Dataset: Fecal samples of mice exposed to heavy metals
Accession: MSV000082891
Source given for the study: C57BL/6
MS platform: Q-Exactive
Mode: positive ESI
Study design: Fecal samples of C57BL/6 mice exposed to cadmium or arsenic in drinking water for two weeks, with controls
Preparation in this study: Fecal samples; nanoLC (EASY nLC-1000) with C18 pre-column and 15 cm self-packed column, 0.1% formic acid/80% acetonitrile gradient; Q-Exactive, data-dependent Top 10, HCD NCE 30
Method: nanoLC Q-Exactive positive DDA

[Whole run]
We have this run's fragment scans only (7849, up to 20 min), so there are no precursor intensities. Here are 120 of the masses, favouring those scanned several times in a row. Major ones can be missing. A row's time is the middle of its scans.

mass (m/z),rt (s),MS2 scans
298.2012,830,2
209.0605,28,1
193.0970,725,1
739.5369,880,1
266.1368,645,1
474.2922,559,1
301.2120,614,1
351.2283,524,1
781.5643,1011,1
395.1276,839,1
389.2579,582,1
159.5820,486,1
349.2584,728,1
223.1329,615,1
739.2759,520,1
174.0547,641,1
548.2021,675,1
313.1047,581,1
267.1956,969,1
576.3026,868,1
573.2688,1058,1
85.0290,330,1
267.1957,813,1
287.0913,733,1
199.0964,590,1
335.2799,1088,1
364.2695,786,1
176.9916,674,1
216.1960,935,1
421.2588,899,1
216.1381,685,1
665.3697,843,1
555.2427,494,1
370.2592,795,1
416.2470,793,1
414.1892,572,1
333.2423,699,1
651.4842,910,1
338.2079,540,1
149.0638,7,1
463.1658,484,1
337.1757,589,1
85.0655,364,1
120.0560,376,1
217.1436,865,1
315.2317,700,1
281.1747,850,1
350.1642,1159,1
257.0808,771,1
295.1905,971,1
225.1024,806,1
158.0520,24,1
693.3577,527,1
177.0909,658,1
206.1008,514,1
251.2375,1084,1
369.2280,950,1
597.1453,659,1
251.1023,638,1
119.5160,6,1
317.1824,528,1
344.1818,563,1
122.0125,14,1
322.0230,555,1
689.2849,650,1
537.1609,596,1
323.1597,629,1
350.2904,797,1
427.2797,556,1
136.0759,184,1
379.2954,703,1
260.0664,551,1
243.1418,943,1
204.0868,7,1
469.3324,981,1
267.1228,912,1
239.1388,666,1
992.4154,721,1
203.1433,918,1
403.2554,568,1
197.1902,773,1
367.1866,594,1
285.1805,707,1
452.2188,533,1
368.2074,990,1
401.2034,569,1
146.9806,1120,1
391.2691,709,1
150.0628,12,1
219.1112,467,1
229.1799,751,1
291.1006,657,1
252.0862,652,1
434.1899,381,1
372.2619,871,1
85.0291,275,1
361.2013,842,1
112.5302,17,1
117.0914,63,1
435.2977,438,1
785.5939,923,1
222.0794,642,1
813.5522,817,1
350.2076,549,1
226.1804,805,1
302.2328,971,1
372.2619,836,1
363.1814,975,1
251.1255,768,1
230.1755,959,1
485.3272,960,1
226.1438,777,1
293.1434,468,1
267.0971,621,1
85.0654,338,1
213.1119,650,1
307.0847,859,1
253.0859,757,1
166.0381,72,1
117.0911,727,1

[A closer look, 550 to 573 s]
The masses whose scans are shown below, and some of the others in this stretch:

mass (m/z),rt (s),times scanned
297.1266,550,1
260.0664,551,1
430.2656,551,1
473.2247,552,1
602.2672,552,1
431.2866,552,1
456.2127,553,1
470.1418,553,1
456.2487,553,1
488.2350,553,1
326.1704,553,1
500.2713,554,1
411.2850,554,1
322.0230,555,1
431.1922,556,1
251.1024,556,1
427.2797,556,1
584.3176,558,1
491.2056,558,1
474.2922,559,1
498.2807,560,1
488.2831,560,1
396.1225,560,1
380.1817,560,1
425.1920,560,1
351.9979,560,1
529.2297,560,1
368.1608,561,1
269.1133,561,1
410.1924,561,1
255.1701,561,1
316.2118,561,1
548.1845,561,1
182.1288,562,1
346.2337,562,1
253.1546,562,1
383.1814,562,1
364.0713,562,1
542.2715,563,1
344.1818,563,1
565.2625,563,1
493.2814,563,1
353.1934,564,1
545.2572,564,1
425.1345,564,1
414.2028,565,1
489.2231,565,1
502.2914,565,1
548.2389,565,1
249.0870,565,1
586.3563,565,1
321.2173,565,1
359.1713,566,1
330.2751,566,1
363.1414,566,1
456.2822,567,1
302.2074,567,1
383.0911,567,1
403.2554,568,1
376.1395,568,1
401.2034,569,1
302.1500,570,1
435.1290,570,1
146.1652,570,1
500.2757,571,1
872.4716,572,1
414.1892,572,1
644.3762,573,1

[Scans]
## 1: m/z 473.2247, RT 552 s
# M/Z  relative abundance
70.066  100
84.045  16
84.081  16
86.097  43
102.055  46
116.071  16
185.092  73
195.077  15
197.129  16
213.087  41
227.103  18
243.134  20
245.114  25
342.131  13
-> Likely formula C20H32N4O9 ([M+H]+, ion C20H33N4O9+). (p = 0.98).
Peak formulas, by exact mass:
- 342.131: C14H20N3O7+
- 245.114: C10H17N2O5+
- 243.134: C11H19N2O4+
- 227.103: C10H15N2O4+
- 213.087: C9H13N2O4+
- 197.129: C10H17N2O2+
- 195.077: C9H11N2O3+
- 185.092: C8H13N2O3+
- 116.071: C5H10NO2+
- 102.055: C4H8NO2+
- 86.097: C5H12N+
- 84.081: C5H10N+
- 84.045: C4H6NO+
- 70.066: C4H8N+

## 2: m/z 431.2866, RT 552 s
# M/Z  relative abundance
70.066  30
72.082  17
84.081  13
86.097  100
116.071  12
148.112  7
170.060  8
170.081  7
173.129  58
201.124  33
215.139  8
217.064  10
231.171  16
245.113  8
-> Likely formula C20H38N4O6 ([M+H]+, ion C20H39N4O6+). (p = 0.93).
Peak formulas, by exact mass:
- 245.113: C10H17N2O5+
- 231.171: C11H23N2O3+
- 215.139: C10H19N2O3+
- 201.124: C9H17N2O3+
- 173.129: C8H17N2O2+
- 170.081: C8H12NO3+
- 170.060: C11H8NO+
- 148.112: C10H14N+
- 116.071: C5H10NO2+
- 86.097: C5H12N+
- 84.081: C5H10N+
- 72.082: C4H10N+
- 70.066: C4H8N+

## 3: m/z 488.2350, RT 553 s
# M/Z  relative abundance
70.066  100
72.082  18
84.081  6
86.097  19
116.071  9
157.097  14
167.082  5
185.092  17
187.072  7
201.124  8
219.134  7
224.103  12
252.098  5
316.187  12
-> Likely formula C20H33N5O9 ([M+H]+, ion C20H34N5O9+). (p = 1.00).
Peak formulas, by exact mass:
- 316.187: C14H26N3O5+
- 252.098: C11H14N3O4+
- 224.103: C10H14N3O3+
- 219.134: C9H19N2O4+
- 201.124: C9H17N2O3+
- 187.072: C7H11N2O4+
- 185.092: C8H13N2O3+
- 167.082: C8H11N2O2+
- 157.097: C7H13N2O2+
- 116.071: C5H10NO2+
- 86.097: C5H12N+
- 84.081: C5H10N+
- 72.082: C4H10N+
- 70.066: C4H8N+

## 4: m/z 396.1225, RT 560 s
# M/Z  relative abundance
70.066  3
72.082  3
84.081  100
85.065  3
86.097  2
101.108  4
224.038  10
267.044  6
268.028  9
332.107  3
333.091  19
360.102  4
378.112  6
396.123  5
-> Ion formula probably C17H22N3O6S+. (p = 0.51).
Peak formulas, by exact mass:
- 396.123: C17H22N3O6S+ (precursor)
- 378.112: C17H20N3O5S+
- 333.091: C16H17N2O4S+
- 268.028: C11H10NO5S+
- 267.044: C11H11N2O4S+
- 224.038: C10H10NO3S+
- 84.081: C5H10N+

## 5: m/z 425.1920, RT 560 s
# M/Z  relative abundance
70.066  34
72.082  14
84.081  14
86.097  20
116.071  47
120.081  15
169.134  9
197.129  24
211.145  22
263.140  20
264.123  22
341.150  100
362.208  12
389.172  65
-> Likely formula C20H28N2O8 ([M+H]+, ion C20H29N2O8+). (p = 0.85).
Peak formulas, by exact mass:
- 389.172: C20H25N2O6+
- 341.150: C19H21N2O4+
- 264.123: C14H18NO4+
- 263.140: C14H19N2O3+
- 211.145: C11H19N2O2+
- 197.129: C10H17N2O2+
- 169.134: C9H17N2O+
- 120.081: C8H10N+
- 116.071: C5H10NO2+
- 86.097: C5H12N+
- 84.081: C5H10N+
- 72.082: C4H10N+
- 70.066: C4H8N+
Structure candidates for C20H28N2O8 [M+H]+, most likely first:
- O=C(CNC(Cc1ccccc1)C(=O)N1CCCC1C(=O)O)C(O)C(O)C(O)CO (in silico): 12%
- O=C(O)C1CCCN1C(=O)C(Cc1ccccc1)NCC1(O)OC(CO)C(O)C1O (in silico): 4%
- none of these: 84%

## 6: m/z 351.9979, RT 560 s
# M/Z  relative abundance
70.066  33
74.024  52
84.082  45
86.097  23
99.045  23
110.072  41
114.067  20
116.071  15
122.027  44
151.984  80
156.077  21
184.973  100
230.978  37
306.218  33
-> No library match. Tentative formulas, best first: C14H11ClN3O2S2+, score 0.45. Low-mass fragments fit 116.071 C5H10NO2+, 114.067 C4H8N3O+, 99.045 C5H7O2+, 86.097 C5H12N+, 84.082 C5H10N+, 74.024 C2H4NO2+, 70.066 C4H8N+.

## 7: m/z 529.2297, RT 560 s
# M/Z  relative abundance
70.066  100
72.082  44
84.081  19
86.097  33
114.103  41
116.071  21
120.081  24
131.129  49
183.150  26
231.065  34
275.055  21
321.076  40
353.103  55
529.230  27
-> Ion formula probably C26H33N4O8+. (p = 0.54).
Peak formulas, by exact mass:
- 529.230: C26H33N4O8+ (precursor)
- 353.103: C20H17O6+
- 321.076: C19H13O5+
- 275.055: C14H11O6+
- 231.065: C13H11O4+
- 183.150: C10H19N2O+
- 131.129: C5H15N4+
- 120.081: C8H10N+
- 116.071: C5H10NO2+
- 114.103: C5H12N3+
- 86.097: C5H12N+
- 84.081: C5H10N+
- 72.082: C4H10N+
- 70.066: C4H8N+

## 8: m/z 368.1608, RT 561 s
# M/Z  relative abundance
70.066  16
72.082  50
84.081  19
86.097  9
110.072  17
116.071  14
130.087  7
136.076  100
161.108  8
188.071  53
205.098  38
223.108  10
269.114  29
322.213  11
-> Tentatively YW dipeptide, NC(Cc1ccc(O)cc1)C(=O)NC(Cc1c[nH]c2ccccc12)C(=O)O or a related isomer (C20H21N3O4, [M+H]+). (p = 0.51).
Peak formulas, by exact mass:
- 223.108: C11H15N2O3+
- 205.098: C11H13N2O2+
- 188.071: C11H10NO2+
- 161.108: C10H13N2+
- 136.076: C8H10NO+
- 130.087: C6H12NO2+
- 116.071: C5H10NO2+
- 110.072: C5H8N3+
- 86.097: C5H12N+
- 84.081: C5H10N+
- 72.082: C4H10N+
- 70.066: C4H8N+
Structure candidates for C20H21N3O4 [M+H]+, most likely first:
- YW dipeptide, NC(Cc1ccc(O)cc1)C(=O)NC(Cc1c[nH]c2ccccc12)C(=O)O: 41%
- NC(Cc1ccc(O)cc1)C(=O)OC(=O)C(N)Cc1c[nH]c2ccccc12: 3%
- none of these: 56%

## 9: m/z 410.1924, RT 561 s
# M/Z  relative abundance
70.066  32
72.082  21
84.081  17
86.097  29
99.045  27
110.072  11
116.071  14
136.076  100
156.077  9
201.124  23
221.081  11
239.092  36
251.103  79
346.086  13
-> Tentatively Glu-Tyr-Val, CC(C)C(NC(=O)C(Cc1ccc(O)cc1)NC(=O)C(N)CCC(=O)O)C(=O)O or a related isomer (C19H27N3O7, [M+H]+). (p = 0.50).
Peak formulas, by exact mass:
- 251.103: C12H15N2O4+
- 239.092: C12H15O5+
- 221.081: C12H13O4+
- 201.124: C9H17N2O3+
- 156.077: C6H10N3O2+
- 136.076: C8H10NO+
- 116.071: C5H10NO2+
- 110.072: C5H8N3+
- 99.045: C5H7O2+
- 86.097: C5H12N+
- 84.081: C5H10N+
- 72.082: C4H10N+
- 70.066: C4H8N+

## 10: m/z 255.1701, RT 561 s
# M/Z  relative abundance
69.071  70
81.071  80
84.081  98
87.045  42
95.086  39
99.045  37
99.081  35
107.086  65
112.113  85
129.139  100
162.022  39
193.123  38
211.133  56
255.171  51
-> Ion formula probably C13H23N2O3+. The call may need more than this one scan. (p = 0.60).
Peak formulas, by exact mass:
- 255.171: C13H23N2O3+ (precursor)
- 211.133: C12H19O3+
- 193.123: C12H17O2+
- 129.139: C7H17N2+
- 112.113: C7H14N+
- 107.086: C8H11+
- 99.081: C6H11O+
- 99.045: C5H7O2+
- 95.086: C7H11+
- 87.045: C4H7O2+
- 84.081: C5H10N+
- 81.071: C6H9+
- 69.071: C5H9+

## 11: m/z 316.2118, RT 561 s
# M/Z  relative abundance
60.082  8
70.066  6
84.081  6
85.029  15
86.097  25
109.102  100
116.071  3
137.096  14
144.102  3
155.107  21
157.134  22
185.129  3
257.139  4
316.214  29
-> Tentatively the lipid CAR 9:1;O (C16H29NO5, [M+H]+). (p = 0.61).
Peak formulas, by exact mass:
- 316.214: C16H30NO5+ (precursor)
- 155.107: C9H15O2+
- 137.096: C9H13O+
- 109.102: C8H13+
- 86.097: C5H12N+
- 85.029: C4H5O2+
- 84.081: C5H10N+
- 70.066: C4H8N+
- 60.082: C3H10N+

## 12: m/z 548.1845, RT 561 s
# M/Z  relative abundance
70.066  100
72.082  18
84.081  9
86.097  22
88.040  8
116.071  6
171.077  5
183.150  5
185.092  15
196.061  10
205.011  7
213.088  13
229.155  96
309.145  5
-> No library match. Tentative formulas, best first: C20H30N5O13+, score 0.09. Low-mass fragments fit 171.077 C7H11N2O3+, 116.071 C5H10NO2+, 88.040 C3H6NO2+, 86.097 C5H12N+, 84.081 C5H10N+, 72.082 C4H10N+, 70.066 C4H8N+.

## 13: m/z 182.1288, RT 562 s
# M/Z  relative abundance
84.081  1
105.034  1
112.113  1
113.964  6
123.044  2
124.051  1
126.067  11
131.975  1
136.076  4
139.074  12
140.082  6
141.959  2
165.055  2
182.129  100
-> Likely formula C9H15N3O ([M+H]+, ion C9H16N3O+). (p = 0.86).
Peak formulas, by exact mass:
- 182.129: C9H16N3O+ (precursor)
- 140.082: C6H10N3O+
- 139.074: C6H9N3O+•
- 136.076: C8H10NO+
- 126.067: C5H8N3O+
- 124.051: C5H6N3O+
- 112.113: C7H14N+
- 84.081: C5H10N+

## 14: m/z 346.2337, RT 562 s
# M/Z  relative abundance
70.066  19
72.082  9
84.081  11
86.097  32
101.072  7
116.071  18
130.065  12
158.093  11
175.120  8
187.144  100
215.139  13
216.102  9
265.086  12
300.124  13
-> Tentatively Thr-Leu-Ile, CCC(C)C(NC(=O)C(CC(C)C)NC(=O)C(N)C(C)O)C(=O)O or a related isomer (C16H31N3O5, [M+H]+). (p = 0.51).
Peak formulas, by exact mass:
- 215.139: C10H19N2O3+
- 187.144: C9H19N2O2+
- 158.093: C6H12N3O2+
- 130.065: C9H8N+
- 116.071: C5H10NO2+
- 101.072: C4H9N2O+
- 86.097: C5H12N+
- 84.081: C5H10N+
- 72.082: C4H10N+
- 70.066: C4H8N+

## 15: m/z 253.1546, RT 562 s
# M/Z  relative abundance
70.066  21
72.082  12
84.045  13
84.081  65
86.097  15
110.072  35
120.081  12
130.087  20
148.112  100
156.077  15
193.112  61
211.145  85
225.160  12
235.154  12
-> Ion formula C13H21N2O3+; adduct and structure open. (p = 0.94).
Peak formulas, by exact mass:
- 225.160: C12H21N2O2+
- 211.145: C11H19N2O2+
- 148.112: C10H14N+
- 130.087: C6H12NO2+
- 120.081: C8H10N+
- 86.097: C5H12N+
- 84.081: C5H10N+
- 84.045: C4H6NO+
- 72.082: C4H10N+
- 70.066: C4H8N+

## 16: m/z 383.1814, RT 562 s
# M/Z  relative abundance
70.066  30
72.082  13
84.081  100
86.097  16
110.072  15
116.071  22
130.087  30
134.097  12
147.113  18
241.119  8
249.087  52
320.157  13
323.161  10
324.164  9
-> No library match. Tentative formulas, best first: C18H27N2O7+, score 0.39. Neutral losses: C2H4O2 to 323.161. Low-mass fragments fit 147.113 C6H15N2O2+, 134.097 C9H12N+, 116.071 C5H10NO2+, 86.097 C5H12N+, 84.081 C5H10N+, 72.082 C4H10N+, 70.066 C4H8N+.

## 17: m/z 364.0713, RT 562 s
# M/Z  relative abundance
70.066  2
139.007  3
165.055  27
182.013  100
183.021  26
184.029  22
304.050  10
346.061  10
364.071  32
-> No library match. Tentative formulas, best first: C13H20NO7P2+, score 0.42. Neutral losses: C2H4O2 to 304.050.

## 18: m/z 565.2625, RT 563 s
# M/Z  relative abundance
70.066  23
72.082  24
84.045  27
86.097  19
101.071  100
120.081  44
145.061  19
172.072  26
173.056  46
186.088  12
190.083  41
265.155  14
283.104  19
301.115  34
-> Likely formula C25H36N6O9 ([M+H]+, ion C25H37N6O9+). (p = 1.00). Likely class: Polypeptides.
Peak formulas, by exact mass:
- 301.115: C11H17N4O6+
- 265.155: C14H21N2O3+
- 190.083: C6H12N3O4+
- 186.088: C7H12N3O3+
- 173.056: C6H9N2O4+
- 172.072: C6H10N3O3+
- 145.061: C5H9N2O3+
- 120.081: C8H10N+
- 101.071: C4H9N2O+
- 86.097: C5H12N+
- 84.045: C4H6NO+
- 72.082: C4H10N+
- 70.066: C4H8N+
Structure candidates for C25H36N6O9 [M+H]+, most likely first:
- CC(C)C(NC(=O)C(Cc1ccccc1)NC(=O)C(CCC(N)=O)NC(=O)CNC(=O)C(N)CC(=O)O)C(=O)O (in silico): 18%
- none of these: 82%

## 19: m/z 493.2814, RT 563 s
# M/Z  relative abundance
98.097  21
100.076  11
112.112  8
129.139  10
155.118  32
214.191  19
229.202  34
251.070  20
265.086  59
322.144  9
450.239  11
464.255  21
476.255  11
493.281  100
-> Tentatively O=C1C2c3cc(ccc3OC2c2ccc(O)cc2)C2CC(O)=NCCCN1CCCCNCCCN2 or a related isomer (C28H36N4O4, [M+H]+). (p = 0.52).
Peak formulas, by exact mass:
- 493.281: C28H37N4O4+ (precursor)
- 476.255: C28H34N3O4+
- 464.255: C27H34N3O4+
- 450.239: C26H32N3O4+
- 251.070: C16H11O3+
- 229.202: C11H25N4O+
- 214.191: C11H24N3O+
- 155.118: C8H15N2O+
- 129.139: C7H17N2+
- 112.112: C7H14N+
- 100.076: C5H10NO+
- 98.097: C6H12N+
Structure candidates for C28H36N4O4 [M+H]+, most likely first:
- O=C1C2c3cc(ccc3OC2c2ccc(O)cc2)C2CC(O)=NCCCN1CCCCNCCCN2: 35%
- O=C1CC2NCCCNCCCCN(CCCN1)C(=O)C=Cc1ccc(O)c(c1)Oc1ccc2cc1: 12%
- O=C1CC2NCCCNCCCCN(CCCN1)C(=O)C1c3c(cccc32)OC1c1ccc(O)cc1: 11%
- O=C1CC2NCCCCNCCCN(CCCN1)C(=O)C1c3cc2ccc3OC1c1ccc(O)cc1: 6%
- none of these: 36%

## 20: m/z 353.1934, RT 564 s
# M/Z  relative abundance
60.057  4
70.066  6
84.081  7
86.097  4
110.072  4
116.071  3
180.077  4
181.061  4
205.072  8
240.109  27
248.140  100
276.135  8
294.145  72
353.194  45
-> Ion formula probably C15H25N6O4+. (p = 0.63).
Peak formulas, by exact mass:
- 353.194: C15H25N6O4+ (precursor)
- 294.145: C14H20N3O4+
- 276.135: C14H18N3O3+
- 248.140: C13H18N3O2+
- 240.109: C9H14N5O3+
- 205.072: C9H9N4O2+
- 181.061: C8H9N2O3+
- 86.097: C5H12N+
- 84.081: C5H10N+
- 70.066: C4H8N+

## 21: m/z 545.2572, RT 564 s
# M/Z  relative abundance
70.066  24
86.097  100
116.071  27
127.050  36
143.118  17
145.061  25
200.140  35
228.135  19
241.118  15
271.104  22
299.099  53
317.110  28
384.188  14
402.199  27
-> Likely formula C22H36N6O10 ([M+H]+, ion C22H37N6O10+). (p = 0.97).
Peak formulas, by exact mass:
- 402.199: C16H28N5O7+
- 317.110: C11H17N4O7+
- 241.118: C11H17N2O4+
- 228.135: C10H18N3O3+
- 200.140: C9H18N3O2+
- 145.061: C5H9N2O3+
- 143.118: C7H15N2O+
- 127.050: C5H7N2O2+
- 116.071: C5H10NO2+
- 86.097: C5H12N+
- 70.066: C4H8N+

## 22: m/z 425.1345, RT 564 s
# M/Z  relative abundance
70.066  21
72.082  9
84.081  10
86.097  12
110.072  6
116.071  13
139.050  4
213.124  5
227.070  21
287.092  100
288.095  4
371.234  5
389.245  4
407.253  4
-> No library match. Tentative formulas, best first: C22H21N2O7+, score 0.57. If right, neutral C22H20N2O7, [M+H]+. If C22H21N2O7+: peaks explained: 287.092 C16H15O5+, 227.070 C14H11O3+, 116.071 C5H10NO2+, 86.097 C5H12N+, 84.081 C5H10N+, 72.082 C4H10N+, 70.066 C4H8N+.

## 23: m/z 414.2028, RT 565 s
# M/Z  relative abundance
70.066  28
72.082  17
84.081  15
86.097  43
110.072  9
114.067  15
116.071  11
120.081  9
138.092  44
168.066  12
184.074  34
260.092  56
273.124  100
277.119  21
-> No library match. Tentative formulas, best first: C22H28N3O5+, score 0.51. If right, neutral C22H27N3O5, [M+H]+. If C22H28N3O5+: peaks explained: 277.119 C14H17N2O4+, 273.124 C15H17N2O3+, 260.092 C14H14NO4+, 168.066 C8H10NO3+, 138.092 C8H12NO+, 120.081 C8H10N+, 116.071 C5H10NO2+, 114.067 C4H8N3O+, 110.072 C5H8N3+, 86.097 C5H12N+, 84.081 C5H10N+, 72.082 C4H10N+, 70.066 C4H8N+.

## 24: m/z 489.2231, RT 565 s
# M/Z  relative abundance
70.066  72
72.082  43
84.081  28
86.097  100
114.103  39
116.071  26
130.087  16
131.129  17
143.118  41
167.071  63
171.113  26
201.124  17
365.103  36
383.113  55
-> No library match. No formula scored well. Low-mass fragments fit 131.129 C5H15N4+, 116.071 C5H10NO2+, 114.103 C5H12N3+, 86.097 C5H12N+, 84.081 C5H10N+, 72.082 C4H10N+, 70.066 C4H8N+.

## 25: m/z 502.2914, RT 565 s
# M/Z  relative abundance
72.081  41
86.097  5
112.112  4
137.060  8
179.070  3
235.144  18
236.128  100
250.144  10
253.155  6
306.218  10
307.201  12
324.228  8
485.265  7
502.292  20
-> Likely formula C27H39N3O6 ([M+H]+, ion C27H40N3O6+). (p = 0.96).
Peak formulas, by exact mass:
- 502.292: C27H40N3O6+ (precursor)
- 485.265: C27H37N2O6+
- 324.228: C17H30N3O3+
- 307.201: C17H27N2O3+
- 306.218: C17H28N3O2+
- 253.155: C13H21N2O3+
- 250.144: C14H20NO3+
- 236.128: C13H18NO3+
- 235.144: C13H19N2O2+
- 137.060: C8H9O2+
- 86.097: C5H12N+
- 72.081: C4H10N+
Structure candidates for C27H39N3O6 [M+H]+, most likely first:
- COc1cc(CCC(=O)NCCCCNCCCNC(=O)CCc2ccc(O)c(OC)c2)ccc1O (in silico): 16%
- COc1ccc(CCC(=O)NCCCCNCCCNC(=O)CCc2ccc(OC)c(O)c2)cc1O (in silico): 3%
- none of these: 81%

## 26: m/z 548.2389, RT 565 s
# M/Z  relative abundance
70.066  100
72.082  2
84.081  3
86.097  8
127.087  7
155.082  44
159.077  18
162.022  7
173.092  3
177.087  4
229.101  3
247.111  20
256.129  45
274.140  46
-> Ion formula probably C22H38N5O9S+. (p = 0.77).
Peak formulas, by exact mass:
- 274.140: C11H20N3O5+
- 177.087: C6H13N2O4+
- 162.022: C5H8NO3S+
- 159.077: C6H11N2O3+
- 155.082: C7H11N2O2+
- 127.087: C6H11N2O+
- 86.097: C5H12N+
- 70.066: C4H8N+

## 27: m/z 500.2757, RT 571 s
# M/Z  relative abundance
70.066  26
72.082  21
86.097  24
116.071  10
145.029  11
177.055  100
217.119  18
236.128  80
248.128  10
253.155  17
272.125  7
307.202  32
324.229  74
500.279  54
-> Likely formula C27H37N3O6 ([M+H]+, ion C27H38N3O6+). (p = 0.99).
Peak formulas, by exact mass:
- 500.279: C27H38N3O6+ (precursor)
- 324.229: C17H30N3O3+
- 307.202: C17H27N2O3+
- 272.125: C11H18N3O5+
- 253.155: C13H21N2O3+
- 248.128: C14H18NO3+
- 236.128: C13H18NO3+
- 217.119: C9H17N2O4+
- 177.055: C10H9O3+
- 145.029: C9H5O2+
- 116.071: C5H10NO2+
- 86.097: C5H12N+
- 72.082: C4H10N+
- 70.066: C4H8N+

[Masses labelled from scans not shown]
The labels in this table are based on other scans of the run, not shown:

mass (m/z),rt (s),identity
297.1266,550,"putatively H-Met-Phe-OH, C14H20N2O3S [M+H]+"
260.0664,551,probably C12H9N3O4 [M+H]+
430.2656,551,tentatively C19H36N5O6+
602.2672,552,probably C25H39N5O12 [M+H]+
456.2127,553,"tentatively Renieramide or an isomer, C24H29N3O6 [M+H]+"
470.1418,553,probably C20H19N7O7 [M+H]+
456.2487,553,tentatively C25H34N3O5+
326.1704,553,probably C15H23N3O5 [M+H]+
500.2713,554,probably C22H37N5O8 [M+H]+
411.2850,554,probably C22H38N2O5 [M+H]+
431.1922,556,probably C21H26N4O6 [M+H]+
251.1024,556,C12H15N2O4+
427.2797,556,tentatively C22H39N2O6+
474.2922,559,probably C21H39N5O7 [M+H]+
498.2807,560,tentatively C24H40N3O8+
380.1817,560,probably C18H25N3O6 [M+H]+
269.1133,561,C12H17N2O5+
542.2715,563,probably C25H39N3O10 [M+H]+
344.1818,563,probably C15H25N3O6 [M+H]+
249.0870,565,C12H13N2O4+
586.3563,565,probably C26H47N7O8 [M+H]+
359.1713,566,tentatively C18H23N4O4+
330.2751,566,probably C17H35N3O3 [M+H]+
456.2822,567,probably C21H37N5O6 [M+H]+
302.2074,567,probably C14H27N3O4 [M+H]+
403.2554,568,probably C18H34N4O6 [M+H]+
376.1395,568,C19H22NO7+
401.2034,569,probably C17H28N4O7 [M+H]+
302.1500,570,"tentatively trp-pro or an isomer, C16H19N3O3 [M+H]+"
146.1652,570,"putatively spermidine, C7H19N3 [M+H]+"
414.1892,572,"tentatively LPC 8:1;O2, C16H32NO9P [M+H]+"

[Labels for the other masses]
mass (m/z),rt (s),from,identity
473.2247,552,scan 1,probably C20H32N4O9 [M+H]+
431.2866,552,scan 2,probably C20H38N4O6 [M+H]+
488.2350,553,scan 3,probably C20H33N5O9 [M+H]+
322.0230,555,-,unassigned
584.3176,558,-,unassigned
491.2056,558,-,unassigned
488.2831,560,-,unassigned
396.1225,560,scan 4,tentatively C17H22N3O6S+
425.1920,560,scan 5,probably C20H28N2O8 [M+H]+
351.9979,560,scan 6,unassigned
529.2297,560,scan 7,tentatively C26H33N4O8+
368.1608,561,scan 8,"tentatively YW dipeptide or an isomer, C20H21N3O4 [M+H]+"
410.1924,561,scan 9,"tentatively Glu-Tyr-Val or an isomer, C19H27N3O7 [M+H]+"
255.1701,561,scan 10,tentatively C13H23N2O3+
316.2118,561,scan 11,"tentatively CAR 9:1;O, C16H29NO5 [M+H]+"
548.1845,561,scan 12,unassigned
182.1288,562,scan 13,probably C9H15N3O [M+H]+
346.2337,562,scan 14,"tentatively Thr-Leu-Ile or an isomer, C16H31N3O5 [M+H]+"
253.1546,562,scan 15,C13H21N2O3+
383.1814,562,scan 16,unassigned
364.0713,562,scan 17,unassigned
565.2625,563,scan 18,probably C25H36N6O9 [M+H]+
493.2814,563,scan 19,"tentatively O=C1C2c3cc(ccc3OC2c2ccc(O)cc2)C2CC(O)=NCCCN1CCCCNCCCN2 or an isomer, C28H36N4O4 [M+H]+"
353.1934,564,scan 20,tentatively C15H25N6O4+
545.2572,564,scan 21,probably C22H36N6O10 [M+H]+
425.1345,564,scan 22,unassigned
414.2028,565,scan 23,unassigned
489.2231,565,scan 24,unassigned
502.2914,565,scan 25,probably C27H39N3O6 [M+H]+
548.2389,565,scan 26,tentatively C22H38N5O9S+
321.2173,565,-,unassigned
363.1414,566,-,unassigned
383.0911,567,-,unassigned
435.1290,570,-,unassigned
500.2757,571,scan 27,probably C27H37N3O6 [M+H]+
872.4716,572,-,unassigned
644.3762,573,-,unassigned